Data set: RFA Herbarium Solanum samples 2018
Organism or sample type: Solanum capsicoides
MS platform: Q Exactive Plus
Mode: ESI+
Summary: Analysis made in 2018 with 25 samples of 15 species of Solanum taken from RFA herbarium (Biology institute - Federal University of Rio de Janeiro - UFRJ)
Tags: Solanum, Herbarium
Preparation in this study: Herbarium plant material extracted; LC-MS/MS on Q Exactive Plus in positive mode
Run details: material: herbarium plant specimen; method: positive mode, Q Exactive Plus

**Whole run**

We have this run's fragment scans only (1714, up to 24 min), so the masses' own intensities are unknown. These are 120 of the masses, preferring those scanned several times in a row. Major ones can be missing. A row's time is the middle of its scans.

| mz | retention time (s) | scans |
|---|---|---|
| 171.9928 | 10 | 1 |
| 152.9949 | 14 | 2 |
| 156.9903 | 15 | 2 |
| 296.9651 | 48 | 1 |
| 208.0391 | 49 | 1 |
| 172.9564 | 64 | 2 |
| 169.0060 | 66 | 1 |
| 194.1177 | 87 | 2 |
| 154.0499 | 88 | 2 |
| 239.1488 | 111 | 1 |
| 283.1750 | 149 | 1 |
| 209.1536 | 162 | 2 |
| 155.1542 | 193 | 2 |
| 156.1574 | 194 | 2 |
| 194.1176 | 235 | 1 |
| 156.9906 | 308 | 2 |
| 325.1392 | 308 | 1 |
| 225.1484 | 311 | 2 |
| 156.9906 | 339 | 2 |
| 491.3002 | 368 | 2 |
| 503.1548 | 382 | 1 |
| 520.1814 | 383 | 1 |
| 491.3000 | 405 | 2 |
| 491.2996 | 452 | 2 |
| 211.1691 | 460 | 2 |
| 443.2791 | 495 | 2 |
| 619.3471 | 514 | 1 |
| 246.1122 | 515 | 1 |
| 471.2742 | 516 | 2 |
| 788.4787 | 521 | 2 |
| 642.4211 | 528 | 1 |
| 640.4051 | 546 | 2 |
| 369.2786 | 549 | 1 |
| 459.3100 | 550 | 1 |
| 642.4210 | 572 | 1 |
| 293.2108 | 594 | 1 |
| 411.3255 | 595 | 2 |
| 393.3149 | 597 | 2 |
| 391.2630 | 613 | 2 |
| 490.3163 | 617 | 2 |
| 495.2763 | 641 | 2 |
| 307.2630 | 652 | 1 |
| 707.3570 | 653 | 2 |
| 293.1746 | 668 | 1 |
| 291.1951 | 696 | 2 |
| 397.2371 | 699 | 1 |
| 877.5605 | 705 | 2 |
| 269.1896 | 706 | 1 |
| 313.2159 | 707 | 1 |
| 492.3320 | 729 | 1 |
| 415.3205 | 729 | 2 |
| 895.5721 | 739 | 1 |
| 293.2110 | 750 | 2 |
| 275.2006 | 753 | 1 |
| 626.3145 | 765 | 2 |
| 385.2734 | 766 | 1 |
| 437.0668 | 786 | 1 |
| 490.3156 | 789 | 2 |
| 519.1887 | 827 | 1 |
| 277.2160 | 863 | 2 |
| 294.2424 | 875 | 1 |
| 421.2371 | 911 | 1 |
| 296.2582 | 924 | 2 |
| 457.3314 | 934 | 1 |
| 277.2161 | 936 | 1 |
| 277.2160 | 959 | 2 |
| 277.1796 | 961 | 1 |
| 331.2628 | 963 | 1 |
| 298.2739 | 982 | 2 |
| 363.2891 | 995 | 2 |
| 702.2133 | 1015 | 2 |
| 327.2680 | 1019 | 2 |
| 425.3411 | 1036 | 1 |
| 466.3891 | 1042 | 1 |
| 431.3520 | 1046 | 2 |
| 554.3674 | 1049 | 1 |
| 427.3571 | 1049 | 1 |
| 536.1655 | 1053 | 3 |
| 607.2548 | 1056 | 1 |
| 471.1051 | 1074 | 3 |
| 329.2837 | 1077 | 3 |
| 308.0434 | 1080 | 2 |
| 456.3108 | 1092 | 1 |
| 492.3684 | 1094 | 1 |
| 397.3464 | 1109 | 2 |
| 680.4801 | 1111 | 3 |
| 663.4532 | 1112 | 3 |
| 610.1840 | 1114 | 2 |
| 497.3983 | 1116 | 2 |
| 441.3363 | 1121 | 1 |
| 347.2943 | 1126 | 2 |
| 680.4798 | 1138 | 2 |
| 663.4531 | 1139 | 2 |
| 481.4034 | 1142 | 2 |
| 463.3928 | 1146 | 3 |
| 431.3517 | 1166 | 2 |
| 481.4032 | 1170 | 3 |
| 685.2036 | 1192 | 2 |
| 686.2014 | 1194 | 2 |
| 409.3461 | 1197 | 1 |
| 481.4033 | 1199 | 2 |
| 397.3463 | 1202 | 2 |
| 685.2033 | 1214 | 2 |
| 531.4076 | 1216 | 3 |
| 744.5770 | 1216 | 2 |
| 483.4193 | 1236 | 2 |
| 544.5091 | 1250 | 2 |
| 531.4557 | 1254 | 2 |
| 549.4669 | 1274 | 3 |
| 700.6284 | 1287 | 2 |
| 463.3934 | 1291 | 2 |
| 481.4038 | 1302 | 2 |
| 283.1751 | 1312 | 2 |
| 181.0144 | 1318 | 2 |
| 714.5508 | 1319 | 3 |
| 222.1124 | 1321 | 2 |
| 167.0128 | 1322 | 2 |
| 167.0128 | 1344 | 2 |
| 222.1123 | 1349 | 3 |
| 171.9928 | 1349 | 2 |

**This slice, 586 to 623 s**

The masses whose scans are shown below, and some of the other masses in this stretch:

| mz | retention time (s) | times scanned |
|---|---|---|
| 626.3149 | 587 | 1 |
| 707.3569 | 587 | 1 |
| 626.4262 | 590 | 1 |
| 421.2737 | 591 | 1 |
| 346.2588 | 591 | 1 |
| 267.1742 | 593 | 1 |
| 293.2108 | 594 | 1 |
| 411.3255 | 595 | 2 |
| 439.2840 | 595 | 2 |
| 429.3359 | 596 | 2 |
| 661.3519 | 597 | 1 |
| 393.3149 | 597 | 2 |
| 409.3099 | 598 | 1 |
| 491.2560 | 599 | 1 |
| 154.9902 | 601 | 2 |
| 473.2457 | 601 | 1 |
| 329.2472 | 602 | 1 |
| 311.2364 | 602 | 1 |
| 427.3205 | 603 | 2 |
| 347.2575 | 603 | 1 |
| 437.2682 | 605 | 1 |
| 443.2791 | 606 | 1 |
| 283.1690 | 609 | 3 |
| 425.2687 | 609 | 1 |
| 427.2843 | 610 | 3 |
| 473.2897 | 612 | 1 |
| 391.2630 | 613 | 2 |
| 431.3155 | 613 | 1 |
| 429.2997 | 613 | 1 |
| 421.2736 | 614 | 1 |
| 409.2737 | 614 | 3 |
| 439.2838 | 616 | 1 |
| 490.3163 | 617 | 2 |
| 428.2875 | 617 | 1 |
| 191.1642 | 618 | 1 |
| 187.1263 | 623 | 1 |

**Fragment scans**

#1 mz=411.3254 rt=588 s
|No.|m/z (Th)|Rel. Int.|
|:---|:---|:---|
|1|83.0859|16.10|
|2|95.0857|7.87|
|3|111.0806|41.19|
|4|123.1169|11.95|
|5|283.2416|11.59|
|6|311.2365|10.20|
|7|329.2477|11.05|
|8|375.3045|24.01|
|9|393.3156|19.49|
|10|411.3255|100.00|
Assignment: Ion formula C28H43O2+; adduct and structure open. Estimated probability 0.99. Class: Steroids and steroid derivatives.
Peak formulas, by exact mass: 83.0859 C6H11+; 95.0857 C7H11+; 111.0806 C7H11O+; 123.1169 C9H15+; 283.2416 C21H31+; 311.2365 C22H31O+; 329.2477 C22H33O2+ (C6H10 lost); 375.3045 C28H39+ (2 H2O lost); 393.3156 C28H41O+ (H2O lost); 411.3255 precursor

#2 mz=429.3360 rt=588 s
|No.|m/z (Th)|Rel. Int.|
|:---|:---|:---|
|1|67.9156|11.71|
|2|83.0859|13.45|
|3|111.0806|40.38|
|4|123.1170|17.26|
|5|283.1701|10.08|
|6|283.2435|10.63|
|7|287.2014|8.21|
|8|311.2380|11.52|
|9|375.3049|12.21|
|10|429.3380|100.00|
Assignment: Likely formula C28H44O3 ([M+H]+, ion C28H45O3+). Estimated probability 0.84. Class: Steroids and steroid derivatives.
Peak formulas, by exact mass: 83.0859 C6H11+; 111.0806 C7H11O+; 123.1170 C9H15+; 287.2014 C19H27O2+; 375.3049 C28H39+ (3 H2O lost); 429.3380 precursor

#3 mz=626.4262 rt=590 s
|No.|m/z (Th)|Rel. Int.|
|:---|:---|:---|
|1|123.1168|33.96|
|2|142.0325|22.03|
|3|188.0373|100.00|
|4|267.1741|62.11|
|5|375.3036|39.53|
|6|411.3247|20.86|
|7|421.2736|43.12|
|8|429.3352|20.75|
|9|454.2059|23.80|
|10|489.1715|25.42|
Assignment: Fragments with one fitting formula: 123.1168 C9H15+.

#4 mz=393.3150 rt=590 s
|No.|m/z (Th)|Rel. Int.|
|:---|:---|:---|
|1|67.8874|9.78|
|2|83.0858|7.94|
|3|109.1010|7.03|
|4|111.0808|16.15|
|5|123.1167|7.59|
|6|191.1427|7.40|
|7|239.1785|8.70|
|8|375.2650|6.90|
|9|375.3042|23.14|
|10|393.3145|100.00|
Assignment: Best ion formula, uncertain: C28H41O+. Estimated probability 0.83.
Peak formulas, by exact mass: 83.0858 C6H11+; 109.1010 C8H13+; 111.0808 C7H11O+; 123.1167 C9H15+; 191.1427 C13H19O+; 239.1785 C18H23+; 375.3042 C28H39+ (H2O lost); 393.3145 precursor
Ranked candidates: C=C(C=CC(C)C1CCC2C3=CC=C4CCCCC4(C)C3CCC21C)C(C)C=O as [M+H]+: 21%; C=C1CCC(O)CC1=CC=C1CCCC2(C)C1CCC2C(C)C=CC(C)(O)C(C)(C)O as [M+H-2H2O]+: 8%; 24-methylcholesta-4,7,22,25-tetraene-3-one, C=C(C)C(C)C=CC(C)C1CCC2C3=CCC4=CC(=O)CCC4(C)C3CCC21C as [M+H]+: 6%; not listed: 65%

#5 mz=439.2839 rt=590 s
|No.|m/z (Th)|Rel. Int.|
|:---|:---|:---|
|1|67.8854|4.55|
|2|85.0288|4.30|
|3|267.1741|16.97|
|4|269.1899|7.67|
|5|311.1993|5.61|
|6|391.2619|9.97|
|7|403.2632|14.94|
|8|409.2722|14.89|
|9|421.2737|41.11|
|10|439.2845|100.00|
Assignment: Ion formula C28H39O4+; adduct and structure open. Estimated probability 0.99.
Peak formulas, by exact mass: 85.0288 C4H5O2+; 267.1741 C19H23O+; 269.1899 C19H25O+; 391.2619 C27H35O2+ (CH4O2 lost); 403.2632 C28H35O2+ (2 H2O lost); 421.2737 C28H37O3+ (H2O lost); 439.2845 precursor

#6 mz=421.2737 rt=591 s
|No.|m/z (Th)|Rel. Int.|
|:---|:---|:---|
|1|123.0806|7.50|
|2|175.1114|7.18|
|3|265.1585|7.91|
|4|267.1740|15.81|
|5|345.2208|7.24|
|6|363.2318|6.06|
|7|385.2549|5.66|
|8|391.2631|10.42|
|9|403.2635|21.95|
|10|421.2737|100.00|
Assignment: Ion formula C28H37O3+; adduct and structure open. Estimated probability 1.00. Class: Steroids and steroid derivatives.
Peak formulas, by exact mass: 123.0806 C8H11O+; 175.1114 C12H15O+; 265.1585 C19H21O+; 267.1740 C19H23O+; 345.2208 C25H29O+ (C3H8O2 lost); 363.2318 C25H31O2+ (C3H6O lost); 391.2631 C27H35O2+ (CH2O lost); 403.2635 C28H35O2+ (H2O lost); 421.2737 precursor

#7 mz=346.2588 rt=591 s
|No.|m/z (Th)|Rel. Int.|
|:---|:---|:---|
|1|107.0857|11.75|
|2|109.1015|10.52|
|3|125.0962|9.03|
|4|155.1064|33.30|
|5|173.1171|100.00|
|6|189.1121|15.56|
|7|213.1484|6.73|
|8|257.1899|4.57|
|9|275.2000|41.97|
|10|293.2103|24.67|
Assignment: Likely formula C18H32O5 ([M+NH4]+, ion C18H36NO5+). Estimated probability 0.95. Class: Fatty Acyls.
Peak formulas, by exact mass: 107.0857 C8H11+; 109.1015 C8H13+; 125.0962 C8H13O+; 155.1064 C9H15O2+; 173.1171 C9H17O3+; 189.1121 C9H17O4+; 213.1484 C12H21O3+; 257.1899 C18H25O+; 275.2000 C18H27O2+; 293.2103 C18H29O3+ (2 H2O + NH3 lost)

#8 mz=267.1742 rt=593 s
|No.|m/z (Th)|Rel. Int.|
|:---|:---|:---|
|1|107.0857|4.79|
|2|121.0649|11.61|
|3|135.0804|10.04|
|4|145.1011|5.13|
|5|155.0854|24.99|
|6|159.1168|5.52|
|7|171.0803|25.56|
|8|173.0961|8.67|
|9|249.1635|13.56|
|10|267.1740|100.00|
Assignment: Ion formula C19H23O+; adduct and structure open. Estimated probability 1.00. Class: Steroids and steroid derivatives.
Peak formulas, by exact mass: 107.0857 C8H11+; 121.0649 C8H9O+; 135.0804 C9H11O+; 145.1011 C11H13+; 155.0854 C12H11+; 159.1168 C12H15+; 171.0803 C12H11O+ (C7H12 lost); 173.0961 C12H13O+ (C7H10 lost); 249.1635 C19H21+ (H2O lost); 267.1740 precursor

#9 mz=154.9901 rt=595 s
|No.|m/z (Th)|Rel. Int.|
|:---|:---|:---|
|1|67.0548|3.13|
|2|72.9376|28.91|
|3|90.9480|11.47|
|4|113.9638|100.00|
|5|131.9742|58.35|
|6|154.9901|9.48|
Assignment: Reads as inorganic or metal-containing ion. Estimated probability 0.80.

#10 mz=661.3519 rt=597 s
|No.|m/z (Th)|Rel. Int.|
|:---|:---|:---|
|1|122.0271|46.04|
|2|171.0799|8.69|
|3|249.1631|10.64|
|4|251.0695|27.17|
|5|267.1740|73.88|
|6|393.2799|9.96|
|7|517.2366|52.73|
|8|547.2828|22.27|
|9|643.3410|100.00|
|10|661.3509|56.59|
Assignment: Mass differences fit H2O to 643.3410.

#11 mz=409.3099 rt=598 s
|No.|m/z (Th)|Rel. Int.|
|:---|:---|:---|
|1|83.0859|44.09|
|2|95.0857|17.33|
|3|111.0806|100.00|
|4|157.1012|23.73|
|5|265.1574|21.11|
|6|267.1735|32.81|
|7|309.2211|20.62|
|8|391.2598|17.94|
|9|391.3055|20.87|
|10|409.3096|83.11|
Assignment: Ion formula C28H41O2+; adduct and structure open. Estimated probability 0.99. Class: Steroids and steroid derivatives.
Peak formulas, by exact mass: 83.0859 C6H11+; 95.0857 C7H11+; 111.0806 C7H11O+; 157.1012 C12H13+; 267.1735 C19H23O+; 309.2211 C22H29O+; 409.3096 precursor

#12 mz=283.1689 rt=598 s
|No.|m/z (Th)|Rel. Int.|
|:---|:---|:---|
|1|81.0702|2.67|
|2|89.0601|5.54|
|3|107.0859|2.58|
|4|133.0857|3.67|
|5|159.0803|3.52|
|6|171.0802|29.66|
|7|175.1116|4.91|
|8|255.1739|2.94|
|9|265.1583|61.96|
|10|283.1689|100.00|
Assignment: Ion formula C19H23O2+; adduct and structure open. Estimated probability 1.00.
Peak formulas, by exact mass: 81.0702 C6H9+; 107.0859 C8H11+; 159.0803 C11H11O+; 171.0802 C12H11O+; 175.1116 C12H15O+; 255.1739 C18H23O+ (CO lost); 265.1583 C19H21O+ (H2O lost); 283.1689 precursor

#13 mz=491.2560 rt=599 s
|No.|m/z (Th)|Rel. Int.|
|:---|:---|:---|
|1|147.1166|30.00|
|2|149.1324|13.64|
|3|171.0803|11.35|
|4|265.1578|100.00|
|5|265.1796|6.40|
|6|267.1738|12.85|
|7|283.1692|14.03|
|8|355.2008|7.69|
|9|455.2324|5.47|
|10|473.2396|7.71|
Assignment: Fragments with one fitting formula: 149.1324 C11H17+, 147.1166 C11H15+.

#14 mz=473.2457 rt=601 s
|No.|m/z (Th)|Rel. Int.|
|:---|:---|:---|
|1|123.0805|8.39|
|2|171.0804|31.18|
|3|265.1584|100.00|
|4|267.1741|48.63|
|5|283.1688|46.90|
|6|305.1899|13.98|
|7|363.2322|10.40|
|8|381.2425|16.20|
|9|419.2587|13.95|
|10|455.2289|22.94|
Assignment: Fragments with one fitting formula: 123.0805 C8H11O+.

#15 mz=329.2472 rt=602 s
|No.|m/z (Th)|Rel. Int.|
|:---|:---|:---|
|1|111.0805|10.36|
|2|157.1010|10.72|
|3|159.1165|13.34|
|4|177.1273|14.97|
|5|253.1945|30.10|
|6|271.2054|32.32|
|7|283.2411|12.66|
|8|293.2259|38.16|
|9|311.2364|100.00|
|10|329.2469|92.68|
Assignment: Ion formula C22H33O2+; adduct and structure open. Estimated probability 1.00.
Peak formulas, by exact mass: 111.0805 C7H11O+; 157.1010 C12H13+; 159.1165 C12H15+; 177.1273 C12H17O+; 253.1945 C19H25+ (C3H8O2 lost); 271.2054 C19H27O+ (C3H6O lost); 283.2411 C21H31+ (CH2O2 lost); 293.2259 C22H29+ (2 H2O lost); 311.2364 C22H31O+ (H2O lost); 329.2469 precursor

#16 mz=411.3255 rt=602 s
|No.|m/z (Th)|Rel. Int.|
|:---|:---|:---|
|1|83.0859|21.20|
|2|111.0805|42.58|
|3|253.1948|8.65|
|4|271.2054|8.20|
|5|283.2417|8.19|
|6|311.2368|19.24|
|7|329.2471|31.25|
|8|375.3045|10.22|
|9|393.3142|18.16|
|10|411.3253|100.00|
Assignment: Ion formula C28H43O2+; adduct and structure open. Estimated probability 0.99. Class: Steroids and steroid derivatives.
Peak formulas, by exact mass: 83.0859 C6H11+; 111.0805 C7H11O+; 253.1948 C19H25+; 271.2054 C19H27O+; 283.2417 C21H31+; 311.2368 C22H31O+; 329.2471 C22H33O2+ (C6H10 lost); 375.3045 C28H39+ (2 H2O lost); 393.3142 C28H41O+ (H2O lost); 411.3253 precursor

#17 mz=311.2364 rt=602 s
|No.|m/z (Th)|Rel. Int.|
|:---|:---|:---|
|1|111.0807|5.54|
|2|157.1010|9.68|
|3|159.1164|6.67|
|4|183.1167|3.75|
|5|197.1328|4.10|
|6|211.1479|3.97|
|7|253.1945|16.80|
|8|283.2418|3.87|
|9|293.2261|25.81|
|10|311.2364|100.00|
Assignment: Ion formula C22H31O+; adduct and structure open. Estimated probability 0.98. Class: Steroids and steroid derivatives.
Peak formulas, by exact mass: 111.0807 C7H11O+; 157.1010 C12H13+; 159.1164 C12H15+; 183.1167 C14H15+; 197.1328 C15H17+; 211.1479 C16H19+; 253.1945 C19H25+ (C3H6O lost); 283.2418 C21H31+ (CO lost); 293.2261 C22H29+ (H2O lost); 311.2364 precursor

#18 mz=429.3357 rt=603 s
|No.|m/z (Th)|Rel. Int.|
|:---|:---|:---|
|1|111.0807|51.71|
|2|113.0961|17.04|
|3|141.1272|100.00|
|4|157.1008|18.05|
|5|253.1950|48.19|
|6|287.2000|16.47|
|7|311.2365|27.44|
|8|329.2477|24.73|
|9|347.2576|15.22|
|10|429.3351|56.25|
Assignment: Ion formula C28H45O3+; adduct and structure open. Estimated probability 1.00. Class: Steroids and steroid derivatives.
Peak formulas, by exact mass: 111.0807 C7H11O+; 113.0961 C7H13O+; 141.1272 C9H17O+; 157.1008 C12H13+; 253.1950 C19H25+; 287.2000 C19H27O2+; 311.2365 C22H31O+; 329.2477 C22H33O2+; 347.2576 C22H35O3+ (C6H10 lost); 429.3351 precursor

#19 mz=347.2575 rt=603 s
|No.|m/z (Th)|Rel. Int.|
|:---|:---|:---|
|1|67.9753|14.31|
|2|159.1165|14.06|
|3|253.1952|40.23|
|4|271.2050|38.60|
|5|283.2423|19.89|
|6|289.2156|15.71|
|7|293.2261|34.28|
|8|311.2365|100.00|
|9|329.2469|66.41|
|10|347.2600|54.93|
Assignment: Ion formula C22H35O3+; adduct and structure open. Estimated probability 1.00. Class: Steroids and steroid derivatives.
Peak formulas, by exact mass: 159.1165 C12H15+; 253.1952 C19H25+; 271.2050 C19H27O+ (C3H8O2 lost); 283.2423 C21H31+ (CH2O2 + H2O lost); 289.2156 C19H29O2+ (C3H6O lost); 293.2261 C22H29+ (3 H2O lost); 311.2365 C22H31O+ (2 H2O lost); 329.2469 C22H33O2+ (H2O lost); 347.2600 precursor

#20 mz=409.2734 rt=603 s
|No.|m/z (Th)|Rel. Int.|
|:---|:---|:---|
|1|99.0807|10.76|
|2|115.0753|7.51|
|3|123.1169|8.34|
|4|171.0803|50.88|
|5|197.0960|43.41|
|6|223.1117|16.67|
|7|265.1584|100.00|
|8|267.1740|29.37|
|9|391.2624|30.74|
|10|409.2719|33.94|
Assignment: Ion formula C27H37O3+; adduct and structure open. Estimated probability 1.00. Class: Steroids and steroid derivatives.
Peak formulas, by exact mass: 99.0807 C6H11O+; 115.0753 C6H11O2+; 123.1169 C9H15+; 171.0803 C12H11O+; 197.0960 C14H13O+; 223.1117 C16H15O+; 265.1584 C19H21O+; 267.1740 C19H23O+; 391.2624 C27H35O2+ (H2O lost); 409.2719 precursor

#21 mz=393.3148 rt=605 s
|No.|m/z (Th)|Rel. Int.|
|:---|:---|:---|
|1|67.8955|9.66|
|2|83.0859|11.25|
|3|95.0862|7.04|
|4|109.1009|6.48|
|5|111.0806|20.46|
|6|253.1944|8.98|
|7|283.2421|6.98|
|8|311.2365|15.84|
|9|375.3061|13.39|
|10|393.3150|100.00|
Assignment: Ion formula C28H41O+; adduct and structure open. Estimated probability 0.97.
Peak formulas, by exact mass: 83.0859 C6H11+; 95.0862 C7H11+; 109.1009 C8H13+; 111.0806 C7H11O+; 253.1944 C19H25+; 283.2421 C21H31+; 311.2365 C22H31O+ (C6H10 lost); 393.3150 precursor

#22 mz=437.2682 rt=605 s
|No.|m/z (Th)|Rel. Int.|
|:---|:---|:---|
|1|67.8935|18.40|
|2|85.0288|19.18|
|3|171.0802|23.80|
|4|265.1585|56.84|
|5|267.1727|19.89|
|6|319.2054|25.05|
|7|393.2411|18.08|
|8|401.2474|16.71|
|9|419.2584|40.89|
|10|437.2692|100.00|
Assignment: Ion formula C28H37O4+; adduct and structure open. Estimated probability 1.00.
Peak formulas, by exact mass: 85.0288 C4H5O2+; 171.0802 C12H11O+; 265.1585 C19H21O+; 319.2054 C23H27O+; 401.2474 C28H33O2+ (2 H2O lost); 419.2584 C28H35O3+ (H2O lost); 437.2692 precursor

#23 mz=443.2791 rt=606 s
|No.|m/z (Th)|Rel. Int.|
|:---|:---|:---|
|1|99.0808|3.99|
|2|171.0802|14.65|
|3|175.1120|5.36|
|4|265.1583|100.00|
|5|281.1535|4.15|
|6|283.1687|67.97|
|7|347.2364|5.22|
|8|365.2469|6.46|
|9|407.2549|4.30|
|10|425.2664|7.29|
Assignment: Ion formula C27H39O5+; adduct and structure open. Estimated probability 1.00. Class: Steroids and steroid derivatives.
Peak formulas, by exact mass: 171.0802 C12H11O+; 175.1120 C12H15O+; 265.1583 C19H21O+; 281.1535 C19H21O2+; 283.1687 C19H23O2+; 347.2364 C25H31O+; 365.2469 C25H33O2+ (C2H6O3 lost)

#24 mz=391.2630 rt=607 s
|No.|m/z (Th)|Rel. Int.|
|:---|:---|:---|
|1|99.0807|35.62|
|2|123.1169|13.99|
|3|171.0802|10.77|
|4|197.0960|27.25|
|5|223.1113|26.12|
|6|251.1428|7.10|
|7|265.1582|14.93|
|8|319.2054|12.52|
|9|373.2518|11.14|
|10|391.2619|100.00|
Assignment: Best ion formula, uncertain: C27H35O2+. Estimated probability 0.76.
Peak formulas, by exact mass: 99.0807 C6H11O+; 123.1169 C9H15+; 171.0802 C12H11O+; 197.0960 C14H13O+; 223.1113 C16H15O+; 251.1428 C18H19O+; 265.1582 C19H21O+; 319.2054 C23H27O+ (C4H8O lost); 373.2518 C27H33O+ (H2O lost); 391.2619 precursor

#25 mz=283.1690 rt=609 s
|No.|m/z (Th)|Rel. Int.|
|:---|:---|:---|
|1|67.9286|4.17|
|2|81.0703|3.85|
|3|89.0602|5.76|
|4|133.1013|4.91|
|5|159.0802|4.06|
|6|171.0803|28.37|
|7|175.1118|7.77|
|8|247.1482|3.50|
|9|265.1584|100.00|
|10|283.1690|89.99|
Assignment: Ion formula C19H23O2+; adduct and structure open. Estimated probability 1.00.
Peak formulas, by exact mass: 133.1013 C10H13+; 159.0802 C11H11O+; 171.0803 C12H11O+; 175.1118 C12H15O+; 265.1584 C19H21O+ (H2O lost); 283.1690 precursor

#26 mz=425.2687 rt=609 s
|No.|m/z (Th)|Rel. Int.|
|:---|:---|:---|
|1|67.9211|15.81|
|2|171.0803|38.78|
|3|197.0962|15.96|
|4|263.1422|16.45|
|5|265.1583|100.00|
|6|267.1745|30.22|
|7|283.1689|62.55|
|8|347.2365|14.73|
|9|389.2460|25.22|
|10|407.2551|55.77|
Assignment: Ion formula C27H37O4+; adduct and structure open. Estimated probability 1.00. Class: Steroids and steroid derivatives.
Peak formulas, by exact mass: 171.0803 C12H11O+; 197.0962 C14H13O+; 263.1422 C19H19O+; 265.1583 C19H21O+; 267.1745 C19H23O+; 283.1689 C19H23O2+; 347.2365 C25H31O+ (C2H6O3 lost)

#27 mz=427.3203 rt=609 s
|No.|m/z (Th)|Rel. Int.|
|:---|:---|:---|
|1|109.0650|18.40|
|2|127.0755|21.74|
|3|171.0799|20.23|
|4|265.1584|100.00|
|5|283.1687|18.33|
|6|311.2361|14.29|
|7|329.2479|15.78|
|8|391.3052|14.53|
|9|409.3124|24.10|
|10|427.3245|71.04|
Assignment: Formula candidates: C28H43O3+ 0.95. Under C28H43O3+: fragments: 329.2479 C22H33O2+, 311.2361 C22H31O+, 283.1687 C19H23O2+, 171.0799 C12H11O+, 127.0755 C7H11O2+, 109.0650 C7H9O+.

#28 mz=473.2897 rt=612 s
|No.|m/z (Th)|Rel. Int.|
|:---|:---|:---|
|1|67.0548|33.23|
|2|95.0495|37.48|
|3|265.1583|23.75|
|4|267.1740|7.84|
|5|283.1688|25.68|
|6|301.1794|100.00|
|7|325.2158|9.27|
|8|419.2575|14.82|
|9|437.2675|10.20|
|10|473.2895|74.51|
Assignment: Ion formula C28H41O6+; adduct and structure open. Estimated probability 1.00. Class: Steroids and steroid derivatives.
Peak formulas, by exact mass: 67.0548 C5H7+; 95.0495 C6H7O+; 265.1583 C19H21O+; 267.1740 C19H23O+; 283.1688 C19H23O2+; 301.1794 C19H25O3+; 325.2158 C22H29O2+; 419.2575 C28H35O3+ (3 H2O lost); 437.2675 C28H37O4+ (2 H2O lost); 473.2895 precursor

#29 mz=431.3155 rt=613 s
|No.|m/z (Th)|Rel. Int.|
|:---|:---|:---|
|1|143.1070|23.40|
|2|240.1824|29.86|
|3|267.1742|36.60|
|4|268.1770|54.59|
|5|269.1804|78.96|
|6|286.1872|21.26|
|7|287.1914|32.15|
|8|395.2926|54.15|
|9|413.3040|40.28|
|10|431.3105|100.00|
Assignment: Fragments with one fitting formula: 143.1070 C8H15O2+.

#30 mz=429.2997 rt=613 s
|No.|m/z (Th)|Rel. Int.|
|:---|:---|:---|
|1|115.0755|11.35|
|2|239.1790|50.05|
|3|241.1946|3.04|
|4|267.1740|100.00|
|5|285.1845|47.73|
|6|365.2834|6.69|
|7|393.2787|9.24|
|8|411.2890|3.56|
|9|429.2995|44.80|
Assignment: Ion formula C27H41O4+; adduct and structure open. Estimated probability 1.00.
Peak formulas, by exact mass: 115.0755 C6H11O2+; 239.1790 C18H23+; 267.1740 C19H23O+; 285.1845 C19H25O2+; 365.2834 C26H37O+ (CH2O2 + H2O lost); 393.2787 C27H37O2+ (2 H2O lost); 429.2995 precursor

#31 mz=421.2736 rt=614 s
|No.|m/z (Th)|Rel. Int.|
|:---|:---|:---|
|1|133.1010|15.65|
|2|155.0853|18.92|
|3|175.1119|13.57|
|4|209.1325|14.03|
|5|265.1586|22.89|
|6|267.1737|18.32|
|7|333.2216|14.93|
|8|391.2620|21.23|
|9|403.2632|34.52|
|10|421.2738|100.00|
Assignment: Ion formula C28H37O3+; adduct and structure open. Estimated probability 1.00. Class: Steroids and steroid derivatives.
Peak formulas, by exact mass: 133.1010 C10H13+; 155.0853 C12H11+; 175.1119 C12H15O+; 209.1325 C16H17+; 265.1586 C19H21O+; 267.1737 C19H23O+; 333.2216 C24H29O+ (C4H8O2 lost); 391.2620 C27H35O2+ (CH2O lost); 403.2632 C28H35O2+ (H2O lost); 421.2738 precursor

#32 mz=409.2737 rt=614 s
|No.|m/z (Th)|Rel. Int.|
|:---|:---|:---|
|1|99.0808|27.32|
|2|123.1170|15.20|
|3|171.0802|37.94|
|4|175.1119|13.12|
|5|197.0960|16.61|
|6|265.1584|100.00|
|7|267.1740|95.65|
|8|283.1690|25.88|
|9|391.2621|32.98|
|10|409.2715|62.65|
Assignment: Ion formula C27H37O3+; adduct and structure open. Estimated probability 1.00. Class: Steroids and steroid derivatives.
Peak formulas, by exact mass: 99.0808 C6H11O+; 123.1170 C9H15+; 171.0802 C12H11O+; 175.1119 C12H15O+; 197.0960 C14H13O+; 265.1584 C19H21O+; 267.1740 C19H23O+; 283.1690 C19H23O2+; 391.2621 C27H35O2+ (H2O lost); 409.2715 precursor

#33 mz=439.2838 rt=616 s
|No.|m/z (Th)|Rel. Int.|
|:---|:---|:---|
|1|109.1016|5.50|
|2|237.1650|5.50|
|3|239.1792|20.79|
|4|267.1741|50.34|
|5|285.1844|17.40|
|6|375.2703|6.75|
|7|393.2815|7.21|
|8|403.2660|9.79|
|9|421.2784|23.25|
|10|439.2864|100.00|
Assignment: Likely formula C28H38O4 ([M+H]+, ion C28H39O4+). Estimated probability 0.74. Class: Steroids and steroid derivatives.
Peak formulas, by exact mass: 109.1016 C8H13+; 239.1792 C18H23+; 267.1741 C19H23O+; 285.1844 C19H25O2+; 439.2864 precursor
Ranked candidates: CC1=C(C)C(=O)OC(C(C)C2CCC3C4CC5OC56CC=CC(=O)C6(C)C4CCC23C)C1 as [M+H]+ (in silico): 11%; CC1=C(C)C(=O)OC(C(C)C2CCC3C4CC5OC56C(O)CCC(=O)C6(C)C4CCC23C)C1 as [M+H-H2O]+: 5%; not listed: 84%

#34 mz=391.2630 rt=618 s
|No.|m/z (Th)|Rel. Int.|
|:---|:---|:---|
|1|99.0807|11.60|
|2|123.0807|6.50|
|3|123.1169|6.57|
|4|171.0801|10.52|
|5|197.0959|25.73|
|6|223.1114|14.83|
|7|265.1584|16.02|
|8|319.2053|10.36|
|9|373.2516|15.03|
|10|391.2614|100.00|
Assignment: Best ion formula, uncertain: C27H35O2+. Estimated probability 0.76.
Peak formulas, by exact mass: 99.0807 C6H11O+; 123.0807 C8H11O+; 123.1169 C9H15+; 171.0801 C12H11O+; 197.0959 C14H13O+; 223.1114 C16H15O+; 265.1584 C19H21O+; 319.2053 C23H27O+ (C4H8O lost); 373.2516 C27H33O+ (H2O lost); 391.2614 precursor

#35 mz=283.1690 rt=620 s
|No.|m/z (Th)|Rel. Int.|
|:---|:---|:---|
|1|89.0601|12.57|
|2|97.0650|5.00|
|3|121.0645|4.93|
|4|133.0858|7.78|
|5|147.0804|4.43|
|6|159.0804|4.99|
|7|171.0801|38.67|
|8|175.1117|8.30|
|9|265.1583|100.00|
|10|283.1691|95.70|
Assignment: Ion formula C19H23O2+; adduct and structure open. Estimated probability 1.00.
Peak formulas, by exact mass: 97.0650 C6H9O+; 121.0645 C8H9O+; 147.0804 C10H11O+; 159.0804 C11H11O+; 171.0801 C12H11O+; 175.1117 C12H15O+; 265.1583 C19H21O+ (H2O lost); 283.1691 precursor

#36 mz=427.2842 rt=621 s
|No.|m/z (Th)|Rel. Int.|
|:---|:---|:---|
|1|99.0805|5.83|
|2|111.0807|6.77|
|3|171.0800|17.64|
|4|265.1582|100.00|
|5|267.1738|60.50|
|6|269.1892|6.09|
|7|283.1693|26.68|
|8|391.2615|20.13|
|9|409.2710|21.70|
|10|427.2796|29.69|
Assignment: Ion formula C27H39O4+; adduct and structure open. Estimated probability 1.00. Class: Steroids and steroid derivatives.
Peak formulas, by exact mass: 99.0805 C6H11O+; 111.0807 C7H11O+; 171.0800 C12H11O+; 265.1582 C19H21O+; 267.1738 C19H23O+; 269.1892 C19H25O+; 283.1693 C19H23O2+; 427.2796 precursor

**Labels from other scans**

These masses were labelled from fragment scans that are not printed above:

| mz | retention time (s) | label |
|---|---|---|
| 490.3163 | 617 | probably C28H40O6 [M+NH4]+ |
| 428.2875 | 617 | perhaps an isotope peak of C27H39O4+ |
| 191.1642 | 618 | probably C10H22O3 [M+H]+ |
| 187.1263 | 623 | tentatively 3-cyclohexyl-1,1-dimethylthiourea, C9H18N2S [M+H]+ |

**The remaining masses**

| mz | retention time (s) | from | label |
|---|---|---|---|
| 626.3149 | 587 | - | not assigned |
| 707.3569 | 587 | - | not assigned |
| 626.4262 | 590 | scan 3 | not assigned |
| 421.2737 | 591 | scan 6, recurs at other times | C28H37O3+ (perhaps background, or a peak's tail) |
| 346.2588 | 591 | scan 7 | probably C18H32O5 [M+NH4]+ |
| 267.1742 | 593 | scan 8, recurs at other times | C19H23O+ (perhaps background, or a peak's tail) |
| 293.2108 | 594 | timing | probably [M+H-2H2O]+ of the molecule that gives 346.2588 (C18H32O5) |
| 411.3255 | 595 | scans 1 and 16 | C28H43O2+ |
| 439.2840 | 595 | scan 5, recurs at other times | C28H39O4+ (perhaps background, or a peak's tail) |
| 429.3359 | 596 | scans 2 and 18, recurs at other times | probably C28H44O3 [M+H]+ (perhaps background, or a peak's tail) |
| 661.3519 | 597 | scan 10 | not assigned |
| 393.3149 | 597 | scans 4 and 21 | tentatively C28H41O+ |
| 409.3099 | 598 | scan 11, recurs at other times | C28H41O2+ (perhaps background, or a peak's tail) |
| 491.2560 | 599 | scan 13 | not assigned |
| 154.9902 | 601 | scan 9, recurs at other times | probably an inorganic or metal-containing ion (perhaps background, or a peak's tail) |
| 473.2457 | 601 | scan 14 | not assigned |
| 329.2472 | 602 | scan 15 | C22H33O2+ |
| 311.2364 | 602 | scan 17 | C22H31O+ |
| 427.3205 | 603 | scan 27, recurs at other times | not assigned (perhaps background, or a peak's tail) |
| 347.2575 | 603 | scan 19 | C22H35O3+ |
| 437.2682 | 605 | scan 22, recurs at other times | C28H37O4+ (perhaps background, or a peak's tail) |
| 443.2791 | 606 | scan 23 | C27H39O5+ |
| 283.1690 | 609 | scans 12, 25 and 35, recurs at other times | C19H23O2+ (perhaps background, or a peak's tail) |
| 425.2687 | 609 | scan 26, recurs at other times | C27H37O4+ (perhaps background, or a peak's tail) |
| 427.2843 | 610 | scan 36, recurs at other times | C27H39O4+ (perhaps background, or a peak's tail) |
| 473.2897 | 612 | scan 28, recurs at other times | C28H41O6+ (perhaps background, or a peak's tail) |
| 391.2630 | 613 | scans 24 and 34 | tentatively C27H35O2+ |
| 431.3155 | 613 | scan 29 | not assigned |
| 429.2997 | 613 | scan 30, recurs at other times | C27H41O4+ (perhaps background, or a peak's tail) |
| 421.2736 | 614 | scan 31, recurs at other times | C28H37O3+ (perhaps background, or a peak's tail) |
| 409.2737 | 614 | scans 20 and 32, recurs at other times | C27H37O3+ (perhaps background, or a peak's tail) |
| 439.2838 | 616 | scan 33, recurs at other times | probably C28H38O4 [M+H]+ (perhaps background, or a peak's tail) |

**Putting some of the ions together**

- At 591 s, 2 masses probably come from one molecule, C18H32O5: 346.2588 [M+NH4]+ and 293.2108 [M+H-2H2O]+.